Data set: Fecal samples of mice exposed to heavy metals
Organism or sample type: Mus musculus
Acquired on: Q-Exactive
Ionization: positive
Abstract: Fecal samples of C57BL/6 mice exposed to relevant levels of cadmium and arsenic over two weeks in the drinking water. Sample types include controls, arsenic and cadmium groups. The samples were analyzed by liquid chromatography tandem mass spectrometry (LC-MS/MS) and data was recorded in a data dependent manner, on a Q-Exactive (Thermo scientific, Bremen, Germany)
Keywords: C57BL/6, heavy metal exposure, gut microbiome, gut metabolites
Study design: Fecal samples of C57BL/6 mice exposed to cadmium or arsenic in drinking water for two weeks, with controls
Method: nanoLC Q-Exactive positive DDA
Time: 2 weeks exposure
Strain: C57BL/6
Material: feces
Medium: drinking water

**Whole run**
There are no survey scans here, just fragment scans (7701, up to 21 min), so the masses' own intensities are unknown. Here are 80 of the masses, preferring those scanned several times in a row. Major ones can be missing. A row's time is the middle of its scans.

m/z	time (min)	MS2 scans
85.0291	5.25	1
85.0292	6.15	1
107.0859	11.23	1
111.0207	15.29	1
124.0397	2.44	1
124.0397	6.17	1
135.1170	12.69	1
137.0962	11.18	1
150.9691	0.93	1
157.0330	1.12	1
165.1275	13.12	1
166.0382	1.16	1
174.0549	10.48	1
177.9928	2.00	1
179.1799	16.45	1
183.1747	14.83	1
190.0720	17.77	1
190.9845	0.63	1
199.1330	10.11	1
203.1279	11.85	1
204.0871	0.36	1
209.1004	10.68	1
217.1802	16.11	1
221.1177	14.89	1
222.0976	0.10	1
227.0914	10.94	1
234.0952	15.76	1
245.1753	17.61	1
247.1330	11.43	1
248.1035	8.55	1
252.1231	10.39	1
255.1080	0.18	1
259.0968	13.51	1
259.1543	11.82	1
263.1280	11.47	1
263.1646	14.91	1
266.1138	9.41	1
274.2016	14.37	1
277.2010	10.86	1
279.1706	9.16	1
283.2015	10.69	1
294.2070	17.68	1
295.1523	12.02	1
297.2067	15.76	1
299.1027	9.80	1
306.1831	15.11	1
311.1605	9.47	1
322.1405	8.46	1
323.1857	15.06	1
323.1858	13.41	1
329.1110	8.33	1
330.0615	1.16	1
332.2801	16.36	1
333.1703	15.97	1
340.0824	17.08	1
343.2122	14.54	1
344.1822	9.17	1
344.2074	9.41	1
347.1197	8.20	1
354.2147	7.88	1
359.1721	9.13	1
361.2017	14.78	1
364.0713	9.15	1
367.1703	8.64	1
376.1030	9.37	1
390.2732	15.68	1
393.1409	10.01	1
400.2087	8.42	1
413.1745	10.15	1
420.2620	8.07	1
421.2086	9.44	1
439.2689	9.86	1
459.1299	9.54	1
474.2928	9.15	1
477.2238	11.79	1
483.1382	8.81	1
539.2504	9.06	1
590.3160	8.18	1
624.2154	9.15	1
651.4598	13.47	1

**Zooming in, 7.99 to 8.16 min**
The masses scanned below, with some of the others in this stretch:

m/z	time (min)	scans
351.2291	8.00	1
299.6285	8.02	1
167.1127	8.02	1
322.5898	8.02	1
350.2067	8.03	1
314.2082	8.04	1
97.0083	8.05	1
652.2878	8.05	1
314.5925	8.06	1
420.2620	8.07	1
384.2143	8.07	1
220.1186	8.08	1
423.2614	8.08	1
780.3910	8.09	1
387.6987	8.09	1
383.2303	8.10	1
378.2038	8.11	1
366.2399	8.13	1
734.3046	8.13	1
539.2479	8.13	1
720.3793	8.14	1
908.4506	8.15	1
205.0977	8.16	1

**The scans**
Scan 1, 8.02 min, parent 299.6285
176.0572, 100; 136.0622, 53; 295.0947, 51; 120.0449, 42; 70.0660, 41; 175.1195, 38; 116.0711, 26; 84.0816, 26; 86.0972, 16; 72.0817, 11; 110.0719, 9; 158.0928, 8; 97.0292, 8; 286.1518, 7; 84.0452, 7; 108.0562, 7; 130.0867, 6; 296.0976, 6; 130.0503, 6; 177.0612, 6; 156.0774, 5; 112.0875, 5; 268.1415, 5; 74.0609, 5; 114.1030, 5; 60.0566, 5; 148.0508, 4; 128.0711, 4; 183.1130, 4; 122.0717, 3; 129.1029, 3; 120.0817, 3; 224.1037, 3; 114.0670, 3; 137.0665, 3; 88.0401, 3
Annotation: Small ions: 97.0292 C5H5O2+, 86.0972 C5H12N+, 84.0816 C5H10N+, 84.0452 C4H6NO+, 72.0817 C4H10N+, 70.0660 C4H8N+. Possible markers: 84.0816 (lysine or pipecolate immonium), 70.0660 (proline immonium). No confident formula. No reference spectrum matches.

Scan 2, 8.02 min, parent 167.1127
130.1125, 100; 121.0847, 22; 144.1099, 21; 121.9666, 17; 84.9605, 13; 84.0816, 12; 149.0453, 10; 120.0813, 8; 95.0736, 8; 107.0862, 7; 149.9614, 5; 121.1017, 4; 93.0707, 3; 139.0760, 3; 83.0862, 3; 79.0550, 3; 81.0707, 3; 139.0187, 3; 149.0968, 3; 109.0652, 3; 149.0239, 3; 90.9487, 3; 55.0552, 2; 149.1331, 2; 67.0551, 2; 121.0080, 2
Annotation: No confident formula. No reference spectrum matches.

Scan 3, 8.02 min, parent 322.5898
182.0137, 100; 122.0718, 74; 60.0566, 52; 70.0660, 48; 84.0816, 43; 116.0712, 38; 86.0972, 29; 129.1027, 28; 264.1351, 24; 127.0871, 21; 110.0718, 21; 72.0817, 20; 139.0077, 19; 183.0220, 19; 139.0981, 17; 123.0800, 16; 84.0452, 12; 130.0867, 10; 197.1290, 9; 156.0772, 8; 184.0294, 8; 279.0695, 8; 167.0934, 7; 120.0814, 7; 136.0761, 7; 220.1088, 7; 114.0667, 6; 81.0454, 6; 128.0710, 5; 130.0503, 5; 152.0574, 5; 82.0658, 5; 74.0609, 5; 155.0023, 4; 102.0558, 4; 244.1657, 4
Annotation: Small ions: 122.0718 C6H8N3+, 120.0814 C8H10N+, 116.0712 C5H10NO2+, 114.0667 C4H8N3O+, 86.0972 C5H12N+, 84.0816 C5H10N+, 84.0452 C4H6NO+, 81.0454 C4H5N2+, 72.0817 C4H10N+, 70.0660 C4H8N+. Possible markers: 86.0972 (leucine or isoleucine immonium), 84.0816 (lysine or pipecolate immonium), 70.0660 (proline immonium). No confident formula. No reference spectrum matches.

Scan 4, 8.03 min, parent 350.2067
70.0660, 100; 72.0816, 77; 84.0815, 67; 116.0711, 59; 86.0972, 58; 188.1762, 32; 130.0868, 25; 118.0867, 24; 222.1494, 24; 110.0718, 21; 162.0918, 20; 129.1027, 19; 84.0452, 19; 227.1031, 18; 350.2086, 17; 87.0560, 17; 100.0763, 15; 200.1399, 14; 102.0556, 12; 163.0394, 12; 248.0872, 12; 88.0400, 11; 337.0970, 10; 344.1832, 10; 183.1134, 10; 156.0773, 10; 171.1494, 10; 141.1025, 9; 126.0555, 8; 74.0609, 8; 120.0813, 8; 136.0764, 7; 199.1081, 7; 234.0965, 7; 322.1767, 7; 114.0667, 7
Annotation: Likely formula C18H27N3O4 ([M+H]+, ion C18H28N3O4+). Estimated probability 0.92.
Structure candidates for C18H27N3O4 [M+H]+, most likely first:
  CC(=O)NCCCNCCCCNC(=O)C=Cc1ccc(O)c(O)c1 (in silico) 0.13
  not listed 0.87
Assigned peaks:
  m/z 350.2086 C18H28N3O4+ (precursor)
  m/z 322.1767 C16H24N3O4+ loss of C2H4
  m/z 227.1031 C10H15N2O4+
  m/z 222.1494 C13H20NO2+
  m/z 200.1399 C9H18N3O2+
  m/z 199.1081 C9H15N2O3+
  m/z 188.1762 C9H22N3O+
  m/z 183.1134 C9H15N2O2+
  m/z 171.1494 C9H19N2O+
  m/z 163.0394 C9H7O3+
  m/z 162.0918 C10H12NO+
  m/z 156.0773 C6H10N3O2+
  m/z 141.1025 C7H13N2O+
  m/z 136.0764 C8H10NO+
  m/z 130.0868 C6H12NO2+
  m/z 129.1027 C6H13N2O+
  m/z 126.0555 C6H8NO2+
  m/z 120.0813 C8H10N+
  m/z 118.0867 C5H12NO2+
  m/z 116.0711 C5H10NO2+
  m/z 114.0667 C4H8N3O+
  m/z 110.0718 C5H8N3+
  m/z 102.0556 C4H8NO2+
  m/z 100.0763 C5H10NO+
  m/z 88.0400 C3H6NO2+
  m/z 87.0560 C3H7N2O+
  m/z 86.0972 C5H12N+
  m/z 84.0815 C5H10N+
  m/z 84.0452 C4H6NO+
  m/z 74.0609 C3H8NO+
  m/z 72.0816 C4H10N+
  m/z 70.0660 C4H8N+

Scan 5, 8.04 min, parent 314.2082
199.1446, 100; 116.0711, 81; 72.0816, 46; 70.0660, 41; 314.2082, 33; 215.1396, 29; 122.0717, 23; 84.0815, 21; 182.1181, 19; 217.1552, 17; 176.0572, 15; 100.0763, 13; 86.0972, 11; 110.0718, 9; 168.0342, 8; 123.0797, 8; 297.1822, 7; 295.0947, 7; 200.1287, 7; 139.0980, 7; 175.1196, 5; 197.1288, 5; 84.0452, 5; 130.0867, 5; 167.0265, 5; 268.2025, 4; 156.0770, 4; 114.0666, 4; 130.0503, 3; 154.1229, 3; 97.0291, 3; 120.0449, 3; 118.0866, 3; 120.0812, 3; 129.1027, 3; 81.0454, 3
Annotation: Likely formula C15H27N3O4 ([M+H]+, ion C15H28N3O4+). Estimated probability 0.98.
Assigned peaks:
  m/z 314.2082 C15H28N3O4+ (precursor)
  m/z 297.1822 C15H25N2O4+ loss of NH3
  m/z 268.2025 C14H26N3O2+ loss of CH2O2
  m/z 217.1552 C10H21N2O3+ loss of C5H7NO
  m/z 215.1396 C10H19N2O3+ loss of C5H9NO
  m/z 200.1287 C10H18NO3+
  m/z 199.1446 C10H19N2O2+
  m/z 197.1288 C10H17N2O2+
  m/z 182.1181 C10H16NO2+
  m/z 156.0770 C6H10N3O2+
  m/z 130.0867 C6H12NO2+
  m/z 122.0717 C6H8N3+
  m/z 116.0711 C5H10NO2+
  m/z 110.0718 C5H8N3+
  m/z 100.0763 C5H10NO+
  m/z 86.0972 C5H12N+
  m/z 84.0815 C5H10N+
  m/z 84.0452 C4H6NO+
  m/z 72.0816 C4H10N+
  m/z 70.0660 C4H8N+

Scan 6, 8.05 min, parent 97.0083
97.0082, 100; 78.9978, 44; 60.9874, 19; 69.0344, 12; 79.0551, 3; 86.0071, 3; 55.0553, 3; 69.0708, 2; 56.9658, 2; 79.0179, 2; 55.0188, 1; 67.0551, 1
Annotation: Precursor loses H2O to 78.9978, 2 H2O to 60.9874. No confident formula. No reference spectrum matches.

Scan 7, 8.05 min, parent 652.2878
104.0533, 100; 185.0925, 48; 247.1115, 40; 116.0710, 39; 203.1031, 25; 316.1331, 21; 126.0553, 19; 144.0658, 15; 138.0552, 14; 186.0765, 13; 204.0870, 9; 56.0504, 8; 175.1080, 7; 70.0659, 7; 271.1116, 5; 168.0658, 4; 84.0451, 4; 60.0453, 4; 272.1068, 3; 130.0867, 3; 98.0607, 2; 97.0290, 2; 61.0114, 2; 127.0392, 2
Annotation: Small ions: 144.0658 C6H10NO3+, 116.0710 C5H10NO2+, 70.0659 C4H8N+, 56.0504 C3H6N+. No confident formula. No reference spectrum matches.

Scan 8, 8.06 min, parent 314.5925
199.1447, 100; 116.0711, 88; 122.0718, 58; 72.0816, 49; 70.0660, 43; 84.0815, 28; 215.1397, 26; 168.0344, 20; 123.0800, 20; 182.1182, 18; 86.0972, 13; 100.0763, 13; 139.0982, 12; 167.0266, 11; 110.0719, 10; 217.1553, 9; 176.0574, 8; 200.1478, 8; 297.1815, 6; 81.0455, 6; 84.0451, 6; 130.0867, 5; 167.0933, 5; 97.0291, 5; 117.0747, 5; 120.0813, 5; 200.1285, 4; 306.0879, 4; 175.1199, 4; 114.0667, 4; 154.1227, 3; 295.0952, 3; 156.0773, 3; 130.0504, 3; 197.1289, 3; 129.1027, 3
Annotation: Small ions: 100.0763 C5H10NO+, 86.0972 C5H12N+, 84.0815 C5H10N+, 84.0451 C4H6NO+, 81.0455 C4H5N2+, 72.0816 C4H10N+, 70.0660 C4H8N+. Possible markers: 84.0815 (lysine or pipecolate immonium), 70.0660 (proline immonium). No confident formula. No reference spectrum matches.

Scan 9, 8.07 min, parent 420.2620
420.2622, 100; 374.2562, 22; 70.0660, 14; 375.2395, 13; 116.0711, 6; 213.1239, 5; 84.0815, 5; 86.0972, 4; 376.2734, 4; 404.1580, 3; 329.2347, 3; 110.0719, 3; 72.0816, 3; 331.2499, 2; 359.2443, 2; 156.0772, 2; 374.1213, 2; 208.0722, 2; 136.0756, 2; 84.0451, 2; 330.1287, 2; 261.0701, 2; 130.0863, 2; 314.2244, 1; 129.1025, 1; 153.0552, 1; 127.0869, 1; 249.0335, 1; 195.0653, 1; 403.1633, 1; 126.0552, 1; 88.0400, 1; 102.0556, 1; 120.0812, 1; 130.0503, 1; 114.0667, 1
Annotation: Precursor loses CO2 to 376.2734, CH2O2 to 374.2562. Small ions: 156.0772 C6H10N3O2+, 116.0711 C5H10NO2+, 86.0972 C5H12N+, 84.0815 C5H10N+, 84.0451 C4H6NO+, 72.0816 C4H10N+, 70.0660 C4H8N+. Possible markers: 86.0972 (leucine or isoleucine immonium), 84.0815 (lysine or pipecolate immonium), 70.0660 (proline immonium). Candidate ion formulas, none certain: C21H34N5O4+, score 0.29. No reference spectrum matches.

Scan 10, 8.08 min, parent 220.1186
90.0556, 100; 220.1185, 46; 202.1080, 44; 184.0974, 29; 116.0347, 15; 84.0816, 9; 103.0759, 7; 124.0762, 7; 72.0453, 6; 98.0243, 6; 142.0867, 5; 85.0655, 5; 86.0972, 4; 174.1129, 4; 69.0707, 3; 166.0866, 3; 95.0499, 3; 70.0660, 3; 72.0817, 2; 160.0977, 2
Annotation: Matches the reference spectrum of pantothenic acid. Formula C9H17NO5, ion [M+H]+, structure CC(C)(CO)C(O)C(=O)NCCC(=O)O.
Assigned peaks:
  m/z 220.1185 C9H18NO5+ (precursor)
  m/z 202.1080 C9H16NO4+ loss of H2O
  m/z 184.0974 C9H14NO3+ loss of 2 H2O
  m/z 174.1129 C8H16NO3+ loss of CH2O2
  m/z 166.0866 C9H12NO2+ loss of 3 H2O
  m/z 160.0977 C7H14NO3+ (piece *CNC(=O)C(O)C(C)(C)CO)
  m/z 142.0867 C7H12NO2+ loss of C2H6O3
  m/z 124.0762 C7H10NO+
  m/z 116.0347 C4H6NO3+ (piece *C(=O)NCCC(=O)O)
  m/z 103.0759 C5H11O2+ (piece *C(O)C(C)(C)CO)
  m/z 98.0243 C4H4NO2+
  m/z 95.0499 C6H7O+
  m/z 90.0556 C3H8NO2+
  m/z 86.0972 C5H12N+
  m/z 85.0655 C5H9O+
  m/z 72.0453 C3H6NO+
  m/z 69.0707 C5H9+

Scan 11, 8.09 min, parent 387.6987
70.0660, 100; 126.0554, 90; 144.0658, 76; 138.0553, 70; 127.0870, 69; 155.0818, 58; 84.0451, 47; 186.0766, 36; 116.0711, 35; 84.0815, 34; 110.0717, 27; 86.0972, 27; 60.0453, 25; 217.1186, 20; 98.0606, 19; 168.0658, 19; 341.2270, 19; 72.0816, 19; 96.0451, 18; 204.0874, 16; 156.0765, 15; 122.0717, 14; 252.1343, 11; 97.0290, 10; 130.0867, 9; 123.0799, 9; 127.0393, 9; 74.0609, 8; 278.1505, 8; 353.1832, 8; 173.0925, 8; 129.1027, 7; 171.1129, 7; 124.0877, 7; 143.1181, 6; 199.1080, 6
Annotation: Small ions: 173.0925 C7H13N2O3+, 144.0658 C6H10NO3+, 122.0717 C6H8N3+, 116.0711 C5H10NO2+, 110.0717 C5H8N3+, 98.0606 C5H8NO+, 97.0290 C5H5O2+, 96.0451 C5H6NO+, 86.0972 C5H12N+, 84.0815 C5H10N+, 84.0451 C4H6NO+, 74.0609 C3H8NO+, 72.0816 C4H10N+, 70.0660 C4H8N+, 60.0453 C2H6NO+. Possible markers: 110.0717 (histidine immonium), 86.0972 (leucine or isoleucine immonium), 84.0815 (lysine or pipecolate immonium). No confident formula. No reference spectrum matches.

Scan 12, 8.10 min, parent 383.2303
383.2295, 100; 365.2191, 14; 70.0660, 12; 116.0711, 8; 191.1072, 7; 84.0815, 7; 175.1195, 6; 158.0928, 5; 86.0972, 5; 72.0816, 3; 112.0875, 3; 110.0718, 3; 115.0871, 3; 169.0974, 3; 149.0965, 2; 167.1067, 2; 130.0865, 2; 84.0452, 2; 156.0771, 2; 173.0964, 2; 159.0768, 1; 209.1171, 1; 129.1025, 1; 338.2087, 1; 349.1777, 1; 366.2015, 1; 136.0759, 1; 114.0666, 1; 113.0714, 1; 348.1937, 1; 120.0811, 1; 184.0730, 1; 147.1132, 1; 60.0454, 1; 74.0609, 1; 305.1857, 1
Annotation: Tentative composition C18H31N4O5+. This scan alone may not settle the call. Estimated probability 0.73.
Assigned peaks:
  m/z 383.2295 C18H31N4O5+ (precursor)
  m/z 365.2191 C18H29N4O4+ loss of H2O
  m/z 348.1937 C18H26N3O4+ loss of H2O + NH3
  m/z 338.2087 C17H28N3O4+ loss of CH3NO
  m/z 209.1171 C10H15N3O2+•
  m/z 191.1072 C12H15O2+
  m/z 175.1195 C6H15N4O2+
  m/z 173.0964 C12H13O+
  m/z 169.0974 C8H13N2O2+
  m/z 167.1067 C10H15O2+
  m/z 159.0768 C6H11N2O3+
  m/z 158.0928 C6H12N3O2+
  m/z 156.0771 C6H10N3O2+
  m/z 149.0965 C10H13O+
  m/z 147.1132 C6H15N2O2+
  m/z 136.0759 C8H10NO+
  m/z 130.0865 C6H12NO2+
  m/z 129.1025 C6H13N2O+
  m/z 120.0811 C8H10N+
  m/z 116.0711 C5H10NO2+
  m/z 115.0871 C5H11N2O+
  m/z 114.0666 C4H8N3O+
  m/z 113.0714 C5H9N2O+
  m/z 112.0875 C5H10N3+
  m/z 110.0718 C5H8N3+
  m/z 86.0972 C5H12N+
  m/z 84.0815 C5H10N+
  m/z 84.0452 C4H6NO+
  m/z 74.0609 C3H8NO+
  m/z 72.0816 C4H10N+
  m/z 70.0660 C4H8N+
  m/z 60.0454 C2H6NO+

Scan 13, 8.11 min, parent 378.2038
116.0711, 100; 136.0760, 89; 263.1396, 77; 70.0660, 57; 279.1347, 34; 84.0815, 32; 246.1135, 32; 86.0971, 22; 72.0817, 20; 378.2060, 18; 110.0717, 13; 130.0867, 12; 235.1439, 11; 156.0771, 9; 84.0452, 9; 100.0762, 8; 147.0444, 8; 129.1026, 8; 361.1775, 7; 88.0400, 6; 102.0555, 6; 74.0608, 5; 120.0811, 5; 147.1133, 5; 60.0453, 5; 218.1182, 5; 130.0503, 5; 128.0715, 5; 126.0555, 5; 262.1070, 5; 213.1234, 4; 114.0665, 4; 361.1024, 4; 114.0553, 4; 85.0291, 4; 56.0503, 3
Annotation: Tentatively Val-Tyr-Pro, CC(C)C(N)C(=O)NC(Cc1ccc(O)cc1)C(=O)N1CCCC1C(=O)O or a related isomer (C19H27N3O5, [M+H]+). Estimated probability 0.51. Class: Carboxylic acids and derivatives.
Structure candidates for C19H27N3O5 [M+H]+, most likely first:
  Val-Tyr-Pro, CC(C)C(N)C(=O)NC(Cc1ccc(O)cc1)C(=O)N1CCCC1C(=O)O 0.08
  Tyr-Val-Pro, CC(C)C(NC(=O)C(N)Cc1ccc(O)cc1)C(=O)N1CCCC1C(=O)O 0.07
  not listed 0.85
Assigned peaks:
  m/z 378.2060 C19H28N3O5+ (precursor)
  m/z 361.1775 C19H25N2O5+ loss of NH3
  m/z 279.1347 C14H19N2O4+ loss of C5H9NO
  m/z 263.1396 C14H19N2O3+
  m/z 246.1135 C14H16NO3+
  m/z 218.1182 C13H16NO2+
  m/z 213.1234 C10H17N2O3+
  m/z 156.0771 C6H10N3O2+
  m/z 147.1133 C6H15N2O2+
  m/z 147.0444 C9H7O2+
  m/z 136.0760 C8H10NO+
  m/z 130.0867 C6H12NO2+
  m/z 130.0503 C5H8NO3+
  m/z 129.1026 C6H13N2O+
  m/z 128.0715 C6H10NO2+
  m/z 126.0555 C6H8NO2+
  m/z 120.0811 C8H10N+
  m/z 116.0711 C5H10NO2+
  m/z 110.0717 C5H8N3+
  m/z 102.0555 C4H8NO2+
  m/z 100.0762 C5H10NO+
  m/z 88.0400 C3H6NO2+
  m/z 86.0971 C5H12N+
  m/z 84.0815 C5H10N+
  m/z 84.0452 C4H6NO+
  m/z 74.0608 C3H8NO+
  m/z 72.0817 C4H10N+
  m/z 70.0660 C4H8N+
  m/z 60.0453 C2H6NO+

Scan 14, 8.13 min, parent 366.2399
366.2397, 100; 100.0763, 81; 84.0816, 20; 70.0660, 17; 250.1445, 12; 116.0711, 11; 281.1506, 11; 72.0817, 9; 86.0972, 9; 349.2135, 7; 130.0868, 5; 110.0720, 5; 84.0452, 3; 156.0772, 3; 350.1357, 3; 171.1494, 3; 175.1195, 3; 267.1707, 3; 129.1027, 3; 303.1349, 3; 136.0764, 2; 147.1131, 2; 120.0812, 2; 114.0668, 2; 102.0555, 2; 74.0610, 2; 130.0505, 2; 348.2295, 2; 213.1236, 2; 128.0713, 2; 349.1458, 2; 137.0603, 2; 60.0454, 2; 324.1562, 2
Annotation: Likely formula C19H31N3O4 ([M+H]+, ion C19H32N3O4+). Estimated probability 0.83.
Structure candidates for C19H31N3O4 [M+H]+, most likely first:
  COc1cc(CCC(=O)NCCCCNCCCNC(C)=O)ccc1O (in silico) 0.21
  not listed 0.79
Assigned peaks:
  m/z 366.2397 C19H32N3O4+ (precursor)
  m/z 349.2135 C19H29N2O4+ loss of NH3
  m/z 281.1506 C14H21N2O4+ loss of C5H11N
  m/z 250.1445 C14H20NO3+
  m/z 171.1494 C9H19N2O+
  m/z 156.0772 C6H10N3O2+
  m/z 130.0868 C6H12NO2+
  m/z 116.0711 C5H10NO2+
  m/z 110.0720 C5H8N3+
  m/z 100.0763 C5H10NO+
  m/z 86.0972 C5H12N+
  m/z 84.0816 C5H10N+
  m/z 84.0452 C4H6NO+
  m/z 72.0817 C4H10N+
  m/z 70.0660 C4H8N+

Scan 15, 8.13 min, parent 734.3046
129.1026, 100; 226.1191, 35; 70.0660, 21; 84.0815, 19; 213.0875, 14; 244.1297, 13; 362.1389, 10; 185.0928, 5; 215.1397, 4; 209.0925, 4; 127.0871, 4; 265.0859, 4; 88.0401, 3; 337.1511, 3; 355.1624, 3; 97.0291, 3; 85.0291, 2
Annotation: Composition C29H48N7O13S+; not identified further. Estimated probability 0.95. Class: Polypeptides.
Assigned peaks:
  m/z 244.1297 C10H18N3O4+
  m/z 226.1191 C10H16N3O3+
  m/z 215.1397 C10H19N2O3+
  m/z 213.0875 C9H13N2O4+
  m/z 209.0925 C10H13N2O3+
  m/z 185.0928 C8H13N2O3+
  m/z 129.1026 C6H13N2O+
  m/z 84.0815 C5H10N+
  m/z 70.0660 C4H8N+

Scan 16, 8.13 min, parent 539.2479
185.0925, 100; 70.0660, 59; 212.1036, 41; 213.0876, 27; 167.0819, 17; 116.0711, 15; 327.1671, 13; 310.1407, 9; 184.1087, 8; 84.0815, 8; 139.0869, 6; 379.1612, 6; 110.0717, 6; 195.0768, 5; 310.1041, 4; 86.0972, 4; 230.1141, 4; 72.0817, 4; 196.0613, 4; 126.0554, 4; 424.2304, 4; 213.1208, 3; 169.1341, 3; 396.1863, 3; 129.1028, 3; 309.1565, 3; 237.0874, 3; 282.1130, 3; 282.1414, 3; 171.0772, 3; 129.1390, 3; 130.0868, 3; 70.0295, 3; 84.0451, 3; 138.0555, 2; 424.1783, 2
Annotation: Small ions: 116.0711 C5H10NO2+, 110.0717 C5H8N3+, 84.0815 C5H10N+, 70.0660 C4H8N+. Possible markers: 70.0660 (proline immonium). No confident formula. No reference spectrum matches.

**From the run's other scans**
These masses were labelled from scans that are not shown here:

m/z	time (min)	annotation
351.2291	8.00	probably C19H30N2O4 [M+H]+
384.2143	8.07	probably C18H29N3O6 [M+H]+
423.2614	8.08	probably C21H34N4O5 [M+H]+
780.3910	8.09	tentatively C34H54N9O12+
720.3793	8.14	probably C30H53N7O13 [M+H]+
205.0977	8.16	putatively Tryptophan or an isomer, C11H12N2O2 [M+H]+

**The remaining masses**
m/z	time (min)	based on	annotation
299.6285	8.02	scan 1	unassigned
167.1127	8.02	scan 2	unassigned
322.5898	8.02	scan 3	unassigned
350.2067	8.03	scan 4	probably C18H27N3O4 [M+H]+
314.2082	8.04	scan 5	probably C15H27N3O4 [M+H]+
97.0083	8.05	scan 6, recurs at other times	unassigned (perhaps background, or a peak's tail)
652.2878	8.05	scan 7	unassigned
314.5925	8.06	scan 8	unassigned
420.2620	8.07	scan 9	unassigned
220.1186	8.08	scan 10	putatively pantothenic acid, C9H17NO5 [M+H]+
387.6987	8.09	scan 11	unassigned
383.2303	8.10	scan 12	tentatively C18H31N4O5+
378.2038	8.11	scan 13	tentatively Val-Tyr-Pro or an isomer, C19H27N3O5 [M+H]+
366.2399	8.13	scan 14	probably C19H31N3O4 [M+H]+
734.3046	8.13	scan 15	C29H48N7O13S+
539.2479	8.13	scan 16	unassigned
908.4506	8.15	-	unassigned